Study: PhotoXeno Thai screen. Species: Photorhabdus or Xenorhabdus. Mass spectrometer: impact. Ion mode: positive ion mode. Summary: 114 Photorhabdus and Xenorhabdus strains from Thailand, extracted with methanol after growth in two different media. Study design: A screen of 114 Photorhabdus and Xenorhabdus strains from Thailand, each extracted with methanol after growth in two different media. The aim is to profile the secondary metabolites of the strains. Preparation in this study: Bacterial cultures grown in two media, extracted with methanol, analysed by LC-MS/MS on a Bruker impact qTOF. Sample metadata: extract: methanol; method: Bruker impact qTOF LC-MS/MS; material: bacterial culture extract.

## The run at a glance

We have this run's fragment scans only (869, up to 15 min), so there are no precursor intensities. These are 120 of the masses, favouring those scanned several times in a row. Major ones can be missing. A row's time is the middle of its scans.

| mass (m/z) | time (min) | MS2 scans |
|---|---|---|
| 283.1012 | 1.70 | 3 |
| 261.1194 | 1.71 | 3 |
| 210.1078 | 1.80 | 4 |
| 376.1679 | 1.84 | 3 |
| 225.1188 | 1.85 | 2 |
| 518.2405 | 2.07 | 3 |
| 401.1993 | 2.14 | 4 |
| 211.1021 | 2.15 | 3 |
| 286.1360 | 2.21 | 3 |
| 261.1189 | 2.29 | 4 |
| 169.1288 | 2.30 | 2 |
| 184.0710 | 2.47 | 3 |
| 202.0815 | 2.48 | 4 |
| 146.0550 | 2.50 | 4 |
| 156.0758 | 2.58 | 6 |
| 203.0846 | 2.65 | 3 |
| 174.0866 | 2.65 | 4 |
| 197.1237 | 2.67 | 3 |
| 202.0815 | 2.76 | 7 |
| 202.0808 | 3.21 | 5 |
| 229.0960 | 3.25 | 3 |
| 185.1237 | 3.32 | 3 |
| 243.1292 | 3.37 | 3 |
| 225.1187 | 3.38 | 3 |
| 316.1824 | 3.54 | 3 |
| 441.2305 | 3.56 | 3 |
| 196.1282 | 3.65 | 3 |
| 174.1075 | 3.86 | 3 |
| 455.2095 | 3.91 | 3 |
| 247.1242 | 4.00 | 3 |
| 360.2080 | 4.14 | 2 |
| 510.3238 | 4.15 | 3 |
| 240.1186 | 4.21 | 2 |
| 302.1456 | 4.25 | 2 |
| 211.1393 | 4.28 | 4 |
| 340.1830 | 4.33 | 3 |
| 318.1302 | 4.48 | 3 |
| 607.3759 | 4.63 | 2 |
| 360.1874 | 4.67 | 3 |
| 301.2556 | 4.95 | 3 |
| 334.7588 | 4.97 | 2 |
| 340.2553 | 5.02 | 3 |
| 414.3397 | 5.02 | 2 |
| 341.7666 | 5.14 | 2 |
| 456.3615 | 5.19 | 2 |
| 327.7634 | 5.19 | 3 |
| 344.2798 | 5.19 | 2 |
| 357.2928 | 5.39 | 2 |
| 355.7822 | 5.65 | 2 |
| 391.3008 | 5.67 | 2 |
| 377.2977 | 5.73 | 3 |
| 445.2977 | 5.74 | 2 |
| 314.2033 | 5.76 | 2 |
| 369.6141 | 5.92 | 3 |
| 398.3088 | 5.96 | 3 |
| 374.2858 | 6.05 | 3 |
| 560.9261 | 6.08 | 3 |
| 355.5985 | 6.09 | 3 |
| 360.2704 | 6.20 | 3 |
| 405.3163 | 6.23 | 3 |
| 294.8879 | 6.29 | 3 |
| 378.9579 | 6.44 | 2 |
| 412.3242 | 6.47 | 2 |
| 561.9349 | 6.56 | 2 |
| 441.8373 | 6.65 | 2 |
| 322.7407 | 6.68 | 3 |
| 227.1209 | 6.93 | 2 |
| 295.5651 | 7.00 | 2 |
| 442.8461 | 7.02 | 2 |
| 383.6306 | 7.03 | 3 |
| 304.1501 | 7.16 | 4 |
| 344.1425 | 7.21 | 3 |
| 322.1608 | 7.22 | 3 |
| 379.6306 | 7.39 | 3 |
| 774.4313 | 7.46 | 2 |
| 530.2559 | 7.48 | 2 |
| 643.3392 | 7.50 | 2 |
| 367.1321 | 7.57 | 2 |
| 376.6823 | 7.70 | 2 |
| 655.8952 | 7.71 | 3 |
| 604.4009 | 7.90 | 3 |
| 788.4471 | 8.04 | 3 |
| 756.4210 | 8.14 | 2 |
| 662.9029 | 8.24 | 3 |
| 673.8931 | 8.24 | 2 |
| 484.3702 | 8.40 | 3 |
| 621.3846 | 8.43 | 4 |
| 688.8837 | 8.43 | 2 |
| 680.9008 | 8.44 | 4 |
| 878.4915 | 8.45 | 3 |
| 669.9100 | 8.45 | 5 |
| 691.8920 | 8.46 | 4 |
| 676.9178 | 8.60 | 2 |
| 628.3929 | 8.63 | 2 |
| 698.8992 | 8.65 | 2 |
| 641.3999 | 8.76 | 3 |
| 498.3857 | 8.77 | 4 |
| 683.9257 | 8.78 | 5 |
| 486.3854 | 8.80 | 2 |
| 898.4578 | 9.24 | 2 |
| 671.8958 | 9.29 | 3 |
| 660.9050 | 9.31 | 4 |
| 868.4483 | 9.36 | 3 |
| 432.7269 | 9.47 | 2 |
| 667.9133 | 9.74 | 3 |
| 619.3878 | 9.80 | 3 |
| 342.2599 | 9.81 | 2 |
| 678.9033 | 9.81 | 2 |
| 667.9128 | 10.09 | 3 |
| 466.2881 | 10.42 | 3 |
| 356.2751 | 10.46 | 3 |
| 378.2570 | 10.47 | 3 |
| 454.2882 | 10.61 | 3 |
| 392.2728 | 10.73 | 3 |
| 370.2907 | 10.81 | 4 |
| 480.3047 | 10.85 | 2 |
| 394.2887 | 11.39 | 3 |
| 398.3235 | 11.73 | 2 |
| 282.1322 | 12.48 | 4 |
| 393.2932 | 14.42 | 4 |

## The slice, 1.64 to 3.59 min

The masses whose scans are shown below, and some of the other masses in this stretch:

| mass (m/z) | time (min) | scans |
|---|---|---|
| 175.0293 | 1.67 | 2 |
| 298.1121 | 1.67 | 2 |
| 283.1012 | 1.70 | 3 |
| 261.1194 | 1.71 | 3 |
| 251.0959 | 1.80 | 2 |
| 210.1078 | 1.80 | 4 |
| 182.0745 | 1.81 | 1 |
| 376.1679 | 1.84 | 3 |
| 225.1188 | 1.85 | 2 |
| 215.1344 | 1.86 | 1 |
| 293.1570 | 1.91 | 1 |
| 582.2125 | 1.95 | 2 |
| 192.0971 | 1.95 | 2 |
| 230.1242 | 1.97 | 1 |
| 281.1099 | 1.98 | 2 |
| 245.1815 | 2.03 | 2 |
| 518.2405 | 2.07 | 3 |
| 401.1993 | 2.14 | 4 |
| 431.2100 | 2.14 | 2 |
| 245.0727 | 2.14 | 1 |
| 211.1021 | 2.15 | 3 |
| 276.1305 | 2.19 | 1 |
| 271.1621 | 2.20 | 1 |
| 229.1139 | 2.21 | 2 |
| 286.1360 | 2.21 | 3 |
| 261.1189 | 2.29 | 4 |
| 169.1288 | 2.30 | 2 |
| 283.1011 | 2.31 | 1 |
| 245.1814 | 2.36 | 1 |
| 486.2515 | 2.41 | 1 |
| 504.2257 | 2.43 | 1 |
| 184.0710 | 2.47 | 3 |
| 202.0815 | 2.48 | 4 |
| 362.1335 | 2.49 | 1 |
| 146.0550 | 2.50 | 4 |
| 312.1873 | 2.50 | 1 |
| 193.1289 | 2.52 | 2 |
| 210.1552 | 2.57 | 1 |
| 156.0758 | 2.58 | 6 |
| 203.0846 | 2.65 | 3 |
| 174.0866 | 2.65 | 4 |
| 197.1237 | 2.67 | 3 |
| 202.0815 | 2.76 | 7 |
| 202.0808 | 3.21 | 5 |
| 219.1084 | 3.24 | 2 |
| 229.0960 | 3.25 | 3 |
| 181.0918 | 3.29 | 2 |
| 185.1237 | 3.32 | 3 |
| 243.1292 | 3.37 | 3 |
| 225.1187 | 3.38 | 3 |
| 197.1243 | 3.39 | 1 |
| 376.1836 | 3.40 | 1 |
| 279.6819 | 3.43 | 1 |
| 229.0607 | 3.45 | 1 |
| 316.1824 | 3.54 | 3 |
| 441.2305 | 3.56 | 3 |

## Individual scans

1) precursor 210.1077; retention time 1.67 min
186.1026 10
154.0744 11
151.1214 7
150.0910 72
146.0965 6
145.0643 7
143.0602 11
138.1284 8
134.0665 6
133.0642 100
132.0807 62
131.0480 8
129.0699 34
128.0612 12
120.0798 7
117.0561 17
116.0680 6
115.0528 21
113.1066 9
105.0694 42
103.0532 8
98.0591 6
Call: No annotation.

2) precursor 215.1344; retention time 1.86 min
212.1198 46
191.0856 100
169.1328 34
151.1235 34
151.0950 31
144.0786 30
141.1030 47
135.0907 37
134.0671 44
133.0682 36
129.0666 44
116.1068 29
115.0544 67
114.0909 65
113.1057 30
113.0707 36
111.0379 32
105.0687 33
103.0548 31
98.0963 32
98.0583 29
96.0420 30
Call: Low-mass fragments fit 151.1235 C9H15N2+, 98.0963 C6H12N+.

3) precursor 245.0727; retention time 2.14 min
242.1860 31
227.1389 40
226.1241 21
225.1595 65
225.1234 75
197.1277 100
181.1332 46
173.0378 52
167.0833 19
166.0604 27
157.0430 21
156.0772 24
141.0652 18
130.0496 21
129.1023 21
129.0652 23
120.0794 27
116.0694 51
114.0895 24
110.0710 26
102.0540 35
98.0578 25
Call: Low-mass fragments fit 116.0694 C5H10NO2+, 102.0540 C4H8NO2+.

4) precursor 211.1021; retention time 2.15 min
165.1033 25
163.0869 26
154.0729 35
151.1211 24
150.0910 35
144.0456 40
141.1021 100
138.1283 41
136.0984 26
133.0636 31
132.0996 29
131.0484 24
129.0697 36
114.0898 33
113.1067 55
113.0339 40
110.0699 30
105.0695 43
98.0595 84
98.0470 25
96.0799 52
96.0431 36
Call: Low-mass fragments fit 138.1283 C9H16N+.

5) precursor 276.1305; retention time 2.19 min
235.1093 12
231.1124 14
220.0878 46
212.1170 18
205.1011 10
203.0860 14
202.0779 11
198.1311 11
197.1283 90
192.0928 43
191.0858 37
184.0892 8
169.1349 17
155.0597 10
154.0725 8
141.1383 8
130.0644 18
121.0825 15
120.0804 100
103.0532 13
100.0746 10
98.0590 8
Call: Ion formula probably C14H18N3O3+. A better scan would help confirm this.

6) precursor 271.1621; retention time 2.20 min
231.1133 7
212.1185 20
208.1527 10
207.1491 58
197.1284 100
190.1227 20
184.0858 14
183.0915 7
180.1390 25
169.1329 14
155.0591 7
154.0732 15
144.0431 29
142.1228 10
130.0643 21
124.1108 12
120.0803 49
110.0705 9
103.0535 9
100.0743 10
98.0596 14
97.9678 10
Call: Candidate ion formulas, none certain: C13H23N2O4+ 0.16.

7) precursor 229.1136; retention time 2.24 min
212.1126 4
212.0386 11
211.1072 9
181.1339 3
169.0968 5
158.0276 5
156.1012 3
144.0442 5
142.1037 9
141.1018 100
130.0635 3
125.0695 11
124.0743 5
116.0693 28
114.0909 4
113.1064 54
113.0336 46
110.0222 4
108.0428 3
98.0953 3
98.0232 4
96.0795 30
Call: Low-mass fragments fit 116.0693 C5H10NO2+, 113.1064 C6H13N2+.

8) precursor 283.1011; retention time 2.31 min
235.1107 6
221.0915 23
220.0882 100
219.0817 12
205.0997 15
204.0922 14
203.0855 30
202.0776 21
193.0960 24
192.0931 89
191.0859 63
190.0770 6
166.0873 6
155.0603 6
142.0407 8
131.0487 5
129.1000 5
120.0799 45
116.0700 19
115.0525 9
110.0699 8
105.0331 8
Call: Composition C14H16N2NaO3+; not identified further. This ion alone may not settle the call. Some main peaks are unassigned, so the spectrum may be mixed.

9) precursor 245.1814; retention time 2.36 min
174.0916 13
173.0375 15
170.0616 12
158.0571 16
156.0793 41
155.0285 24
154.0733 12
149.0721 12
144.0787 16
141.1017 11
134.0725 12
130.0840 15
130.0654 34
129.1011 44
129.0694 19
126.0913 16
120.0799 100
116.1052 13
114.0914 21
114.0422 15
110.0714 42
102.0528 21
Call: Low-mass fragments fit 102.0528 C4H8NO2+.

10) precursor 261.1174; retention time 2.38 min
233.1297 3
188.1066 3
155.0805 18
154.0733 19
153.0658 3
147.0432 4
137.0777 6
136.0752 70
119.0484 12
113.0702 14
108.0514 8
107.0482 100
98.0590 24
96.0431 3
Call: Candidate ion formulas, none certain: C9H17N4O5+ 0.19.

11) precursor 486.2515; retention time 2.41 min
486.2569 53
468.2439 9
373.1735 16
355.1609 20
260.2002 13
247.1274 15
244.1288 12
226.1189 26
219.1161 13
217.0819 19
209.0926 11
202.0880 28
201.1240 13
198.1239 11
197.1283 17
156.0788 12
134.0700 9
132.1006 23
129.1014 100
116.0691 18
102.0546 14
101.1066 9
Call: Ion formula probably C21H36N5O8+. A better scan would help confirm this. (p = 0.71).
Fragment ions:
- 486.2569 precursor
- 468.2439 C21H34N5O7+ loss of H2O
- 260.2002 C17H26NO+
- 247.1274 C10H19N2O5+
- 219.1161 C17H15+
- 217.0819 C8H13N2O5+
- 197.1283 C10H17N2O2+
- 156.0788 C11H10N+
- 134.0700 C7H8N3+
- 132.1006 C6H14NO2+
- 116.0691 C5H10NO2+
- 102.0546 C4H8NO2+
- 101.1066 C5H13N2+

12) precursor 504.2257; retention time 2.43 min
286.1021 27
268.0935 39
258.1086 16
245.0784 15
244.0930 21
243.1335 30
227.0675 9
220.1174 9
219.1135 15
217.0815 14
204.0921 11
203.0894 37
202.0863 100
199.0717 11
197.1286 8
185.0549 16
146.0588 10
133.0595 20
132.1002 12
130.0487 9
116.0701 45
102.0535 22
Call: Likely formula C20H33N5O10 ([M+H]+, ion C20H34N5O10+). A better scan would help confirm this. (p = 0.91).
Fragment ions:
- 286.1021 C11H16N3O6+
- 243.1335 C11H19N2O4+
- 217.0815 C8H13N2O5+
- 202.0863 C12H12NO2+
- 199.0717 C8H11N2O4+
- 197.1286 C10H17N2O2+
- 185.0549 C7H9N2O4+
- 146.0588 C9H8NO+
- 133.0595 C4H9N2O3+
- 132.1002 C6H14NO2+
- 130.0487 C5H8NO3+
- 116.0701 C5H10NO2+
- 102.0535 C4H8NO2+

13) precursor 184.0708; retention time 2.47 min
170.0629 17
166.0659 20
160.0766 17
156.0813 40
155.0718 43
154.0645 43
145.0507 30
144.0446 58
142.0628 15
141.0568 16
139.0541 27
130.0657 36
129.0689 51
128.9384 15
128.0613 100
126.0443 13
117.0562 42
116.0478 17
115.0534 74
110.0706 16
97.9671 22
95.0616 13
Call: Precursor loses C2H2O3 to 110.0706. Low-mass fragments fit 95.0616 C5H7N2+.

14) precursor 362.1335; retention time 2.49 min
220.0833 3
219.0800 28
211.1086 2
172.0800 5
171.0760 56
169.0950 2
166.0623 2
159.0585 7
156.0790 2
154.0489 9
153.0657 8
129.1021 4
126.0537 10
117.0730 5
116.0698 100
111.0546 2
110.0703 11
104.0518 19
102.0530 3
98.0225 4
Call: [M+H]+ of C14H23N3O6S; a weak lead is Asp-Met-Pro, CSCCC(NC(=O)C(N)CC(=O)O)C(=O)N1CCCC1C(=O)O or something close to it. (p = 0.52). Likely class: Carboxylic acids and derivatives.
Fragment ions:
- 171.0760 C7H11N2O3+
- 159.0585 C6H11N2OS+
- 154.0489 C7H8NO3+
- 153.0657 C7H9N2O2+
- 126.0537 C6H8NO2+
- 116.0698 C5H10NO2+
- 110.0703 C5H8N3+
- 104.0518 C4H10NS+
- 98.0225 C4H4NO2+
Candidates for C14H23N3O6S [M+H]+, with the chance of each:
- Asp-Met-Pro, CSCCC(NC(=O)C(N)CC(=O)O)C(=O)N1CCCC1C(=O)O (41%)
- Met-Asp-Pro, CSCCC(N)C(=O)NC(CC(=O)O)C(=O)N1CCCC1C(=O)O (4%)
- other (55%)

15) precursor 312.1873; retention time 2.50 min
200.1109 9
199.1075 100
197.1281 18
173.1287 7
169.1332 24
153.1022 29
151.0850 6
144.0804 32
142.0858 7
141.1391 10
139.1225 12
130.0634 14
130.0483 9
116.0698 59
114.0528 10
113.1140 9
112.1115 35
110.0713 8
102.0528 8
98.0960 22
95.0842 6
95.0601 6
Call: Low-mass fragments fit 141.1391 C8H17N2+, 116.0698 C5H10NO2+, 112.1115 C7H14N+, 102.0528 C4H8NO2+, 98.0960 C6H12N+.

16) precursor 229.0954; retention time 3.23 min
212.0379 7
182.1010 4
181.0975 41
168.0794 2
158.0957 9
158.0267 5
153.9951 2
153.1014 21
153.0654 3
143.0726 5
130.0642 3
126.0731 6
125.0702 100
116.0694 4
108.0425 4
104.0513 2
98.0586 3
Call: Candidate ion formulas, none certain: C13H13N2O2+ 0.71. Assuming C13H13N2O2+: fragment formulas: 158.0957 C11H12N+, 125.0702 C6H9N2O+, 108.0425 C6H6NO+.

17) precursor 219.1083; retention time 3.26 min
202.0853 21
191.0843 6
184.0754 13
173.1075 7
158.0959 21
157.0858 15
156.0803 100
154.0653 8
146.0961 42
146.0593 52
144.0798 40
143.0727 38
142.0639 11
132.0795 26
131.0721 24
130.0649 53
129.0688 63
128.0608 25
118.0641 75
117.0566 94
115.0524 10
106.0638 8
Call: Likely formula C12H14N2O2 ([M+H]+, ion C12H15N2O2+). (p = 0.72).
Fragment ions:
- 202.0853 C12H12NO2+ loss of NH3
- 184.0754 C12H10NO+ loss of H2O + NH3
- 173.1075 C11H13N2+ loss of CH2O2
- 158.0959 C11H12N+ loss of CH3NO2
- 156.0803 C11H10N+ loss of CH5NO2
- 154.0653 C11H8N+
- 146.0961 C10H12N+ loss of C2H3NO2
- 146.0593 C9H8NO+ loss of C3H7NO
- 144.0798 C10H10N+ loss of C2H5NO2
- 142.0639 C10H8N+ loss of C2H7NO2
- 132.0795 C9H10N+ loss of C3H5NO2
- 130.0649 C9H8N+ loss of C3H7NO2
- 129.0688 C10H9+ loss of C2H6N2O2
- 118.0641 C8H8N+
- 115.0524 C9H7+
- 106.0638 C7H8N+

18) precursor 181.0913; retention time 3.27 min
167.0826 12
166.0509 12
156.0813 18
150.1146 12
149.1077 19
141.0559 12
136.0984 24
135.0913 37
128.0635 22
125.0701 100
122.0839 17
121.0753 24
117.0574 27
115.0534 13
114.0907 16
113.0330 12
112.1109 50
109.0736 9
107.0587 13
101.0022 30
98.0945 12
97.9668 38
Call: Low-mass fragments fit 98.0945 C6H12N+.

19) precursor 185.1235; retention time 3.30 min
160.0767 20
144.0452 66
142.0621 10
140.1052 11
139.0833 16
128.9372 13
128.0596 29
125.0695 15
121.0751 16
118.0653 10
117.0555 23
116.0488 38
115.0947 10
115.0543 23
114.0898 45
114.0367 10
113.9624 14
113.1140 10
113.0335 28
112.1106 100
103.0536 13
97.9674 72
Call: Precursor loses C2H6O to 139.0833. Low-mass fragments fit 112.1106 C7H14N+.

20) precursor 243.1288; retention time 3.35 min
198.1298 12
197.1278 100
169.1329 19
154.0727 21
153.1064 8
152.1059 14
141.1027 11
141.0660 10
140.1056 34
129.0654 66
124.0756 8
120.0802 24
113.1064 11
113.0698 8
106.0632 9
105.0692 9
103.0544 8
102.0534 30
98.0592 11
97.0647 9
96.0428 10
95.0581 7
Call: Low-mass fragments fit 113.1064 C6H13N2+, 102.0534 C4H8NO2+.

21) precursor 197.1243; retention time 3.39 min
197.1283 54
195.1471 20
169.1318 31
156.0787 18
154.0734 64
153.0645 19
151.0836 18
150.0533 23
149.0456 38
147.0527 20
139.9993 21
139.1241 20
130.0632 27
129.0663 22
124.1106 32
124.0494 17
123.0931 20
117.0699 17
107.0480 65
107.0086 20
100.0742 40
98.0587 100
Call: Precursor loses C2H6O to 151.0836.

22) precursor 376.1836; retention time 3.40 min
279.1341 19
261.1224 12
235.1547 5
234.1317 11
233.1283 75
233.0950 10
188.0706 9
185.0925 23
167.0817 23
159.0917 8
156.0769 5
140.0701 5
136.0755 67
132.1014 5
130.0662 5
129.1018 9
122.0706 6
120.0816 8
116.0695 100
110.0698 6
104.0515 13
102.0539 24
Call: [M+H]+ of C19H25N3O5; a weak lead is Pro-Tyr-Pro, O=C(NC(Cc1ccc(O)cc1)C(=O)N1CCCC1C(=O)O)C1CCCN1 or something close to it. (p = 0.57).
Fragment ions:
- 279.1341 C14H19N2O4+ loss of C5H7NO
- 261.1224 C14H17N2O3+
- 233.1283 C13H17N2O2+
- 233.0950 C17H13O+
- 188.0706 C11H10NO2+
- 185.0925 C8H13N2O3+
- 167.0817 C8H11N2O2+
- 159.0917 C10H11N2+
- 156.0769 C6H10N3O2+
- 140.0701 C7H10NO2+
- 136.0755 C8H10NO+
- 132.1014 C6H14NO2+
- 130.0662 C9H8N+
- 122.0706 C6H8N3+
- 120.0816 C8H10N+
- 116.0695 C5H10NO2+
- 110.0698 C5H8N3+
- 102.0539 C4H8NO2+

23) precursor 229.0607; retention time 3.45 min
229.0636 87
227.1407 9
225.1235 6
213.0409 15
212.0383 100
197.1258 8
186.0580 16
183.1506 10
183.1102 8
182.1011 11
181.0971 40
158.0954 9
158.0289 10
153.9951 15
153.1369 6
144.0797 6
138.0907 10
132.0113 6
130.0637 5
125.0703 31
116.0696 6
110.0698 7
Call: Low-mass fragments fit 116.0696 C5H10NO2+. Candidate ion formulas, none certain: C9H13N2O3S+ 0.08.

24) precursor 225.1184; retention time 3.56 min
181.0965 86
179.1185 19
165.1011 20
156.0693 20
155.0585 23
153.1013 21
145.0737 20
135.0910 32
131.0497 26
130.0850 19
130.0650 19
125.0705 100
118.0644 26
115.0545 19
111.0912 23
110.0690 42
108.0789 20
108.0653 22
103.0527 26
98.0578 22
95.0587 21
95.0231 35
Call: Unknown.

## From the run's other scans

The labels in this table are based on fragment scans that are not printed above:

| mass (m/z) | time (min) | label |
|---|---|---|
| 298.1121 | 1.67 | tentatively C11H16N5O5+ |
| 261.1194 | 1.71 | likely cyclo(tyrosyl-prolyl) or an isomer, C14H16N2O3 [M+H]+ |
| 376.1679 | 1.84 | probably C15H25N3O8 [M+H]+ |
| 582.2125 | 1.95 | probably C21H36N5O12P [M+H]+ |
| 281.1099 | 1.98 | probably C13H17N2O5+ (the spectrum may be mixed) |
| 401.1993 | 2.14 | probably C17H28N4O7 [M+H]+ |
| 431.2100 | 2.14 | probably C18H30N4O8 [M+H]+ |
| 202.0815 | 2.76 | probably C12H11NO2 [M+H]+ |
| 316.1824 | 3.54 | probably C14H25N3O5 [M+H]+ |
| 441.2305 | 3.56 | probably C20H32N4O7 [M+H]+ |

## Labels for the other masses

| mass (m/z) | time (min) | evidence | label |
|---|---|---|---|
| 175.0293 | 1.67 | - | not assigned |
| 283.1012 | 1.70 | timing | probably [M+Na]+ of the molecule that gives 261.1194 (likely cyclo(tyrosyl-prolyl) or an isomer) |
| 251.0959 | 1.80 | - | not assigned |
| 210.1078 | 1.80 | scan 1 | not assigned |
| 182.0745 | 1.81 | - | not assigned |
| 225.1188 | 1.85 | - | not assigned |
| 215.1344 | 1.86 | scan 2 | not assigned |
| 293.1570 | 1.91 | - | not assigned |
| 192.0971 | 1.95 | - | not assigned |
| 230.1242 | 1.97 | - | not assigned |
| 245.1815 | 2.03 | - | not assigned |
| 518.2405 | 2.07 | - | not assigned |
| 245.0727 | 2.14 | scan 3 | not assigned |
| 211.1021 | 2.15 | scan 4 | not assigned |
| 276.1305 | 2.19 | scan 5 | tentatively C14H18N3O3+ |
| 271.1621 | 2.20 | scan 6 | not assigned |
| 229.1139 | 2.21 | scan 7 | not assigned |
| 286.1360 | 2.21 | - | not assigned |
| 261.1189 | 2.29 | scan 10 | not assigned |
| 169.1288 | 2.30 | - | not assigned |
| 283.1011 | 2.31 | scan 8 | probably C14H16N2NaO3+ (the spectrum may be mixed) |
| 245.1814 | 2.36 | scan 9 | not assigned |
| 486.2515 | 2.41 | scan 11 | tentatively C21H36N5O8+ |
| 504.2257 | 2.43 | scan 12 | probably C20H33N5O10 [M+H]+ |
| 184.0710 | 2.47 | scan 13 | not assigned |
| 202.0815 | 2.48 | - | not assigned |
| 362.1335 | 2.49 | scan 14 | tentatively Asp-Met-Pro or an isomer, C14H23N3O6S [M+H]+ |
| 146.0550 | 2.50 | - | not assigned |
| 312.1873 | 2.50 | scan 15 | not assigned |
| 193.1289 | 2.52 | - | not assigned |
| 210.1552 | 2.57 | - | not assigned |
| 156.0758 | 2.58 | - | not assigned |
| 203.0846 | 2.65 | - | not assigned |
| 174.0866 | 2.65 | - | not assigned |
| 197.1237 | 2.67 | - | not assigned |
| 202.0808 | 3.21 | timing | probably [M+H-NH3]+ of the molecule that gives 219.1084 (C12H14N2O2) |
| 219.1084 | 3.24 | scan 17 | probably C12H14N2O2 [M+H]+ |
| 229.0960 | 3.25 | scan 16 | not assigned |
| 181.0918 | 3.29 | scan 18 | not assigned |
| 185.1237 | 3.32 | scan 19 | not assigned |
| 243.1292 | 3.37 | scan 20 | not assigned |
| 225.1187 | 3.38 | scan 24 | not assigned |
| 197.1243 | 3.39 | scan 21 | not assigned |
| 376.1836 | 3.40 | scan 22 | tentatively Pro-Tyr-Pro or an isomer, C19H25N3O5 [M+H]+ |
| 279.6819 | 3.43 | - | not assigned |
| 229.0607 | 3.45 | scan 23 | not assigned |

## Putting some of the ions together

- At 1.71 min, 2 masses probably come from one molecule, likely cyclo(tyrosyl-prolyl) or an isomer (C14H16N2O3): 261.1194 [M+H]+ and 283.1012 [M+Na]+.
- At 3.24 min, 2 masses probably come from one molecule, C12H14N2O2: 219.1084 [M+H]+ and 202.0808 [M+H-NH3]+.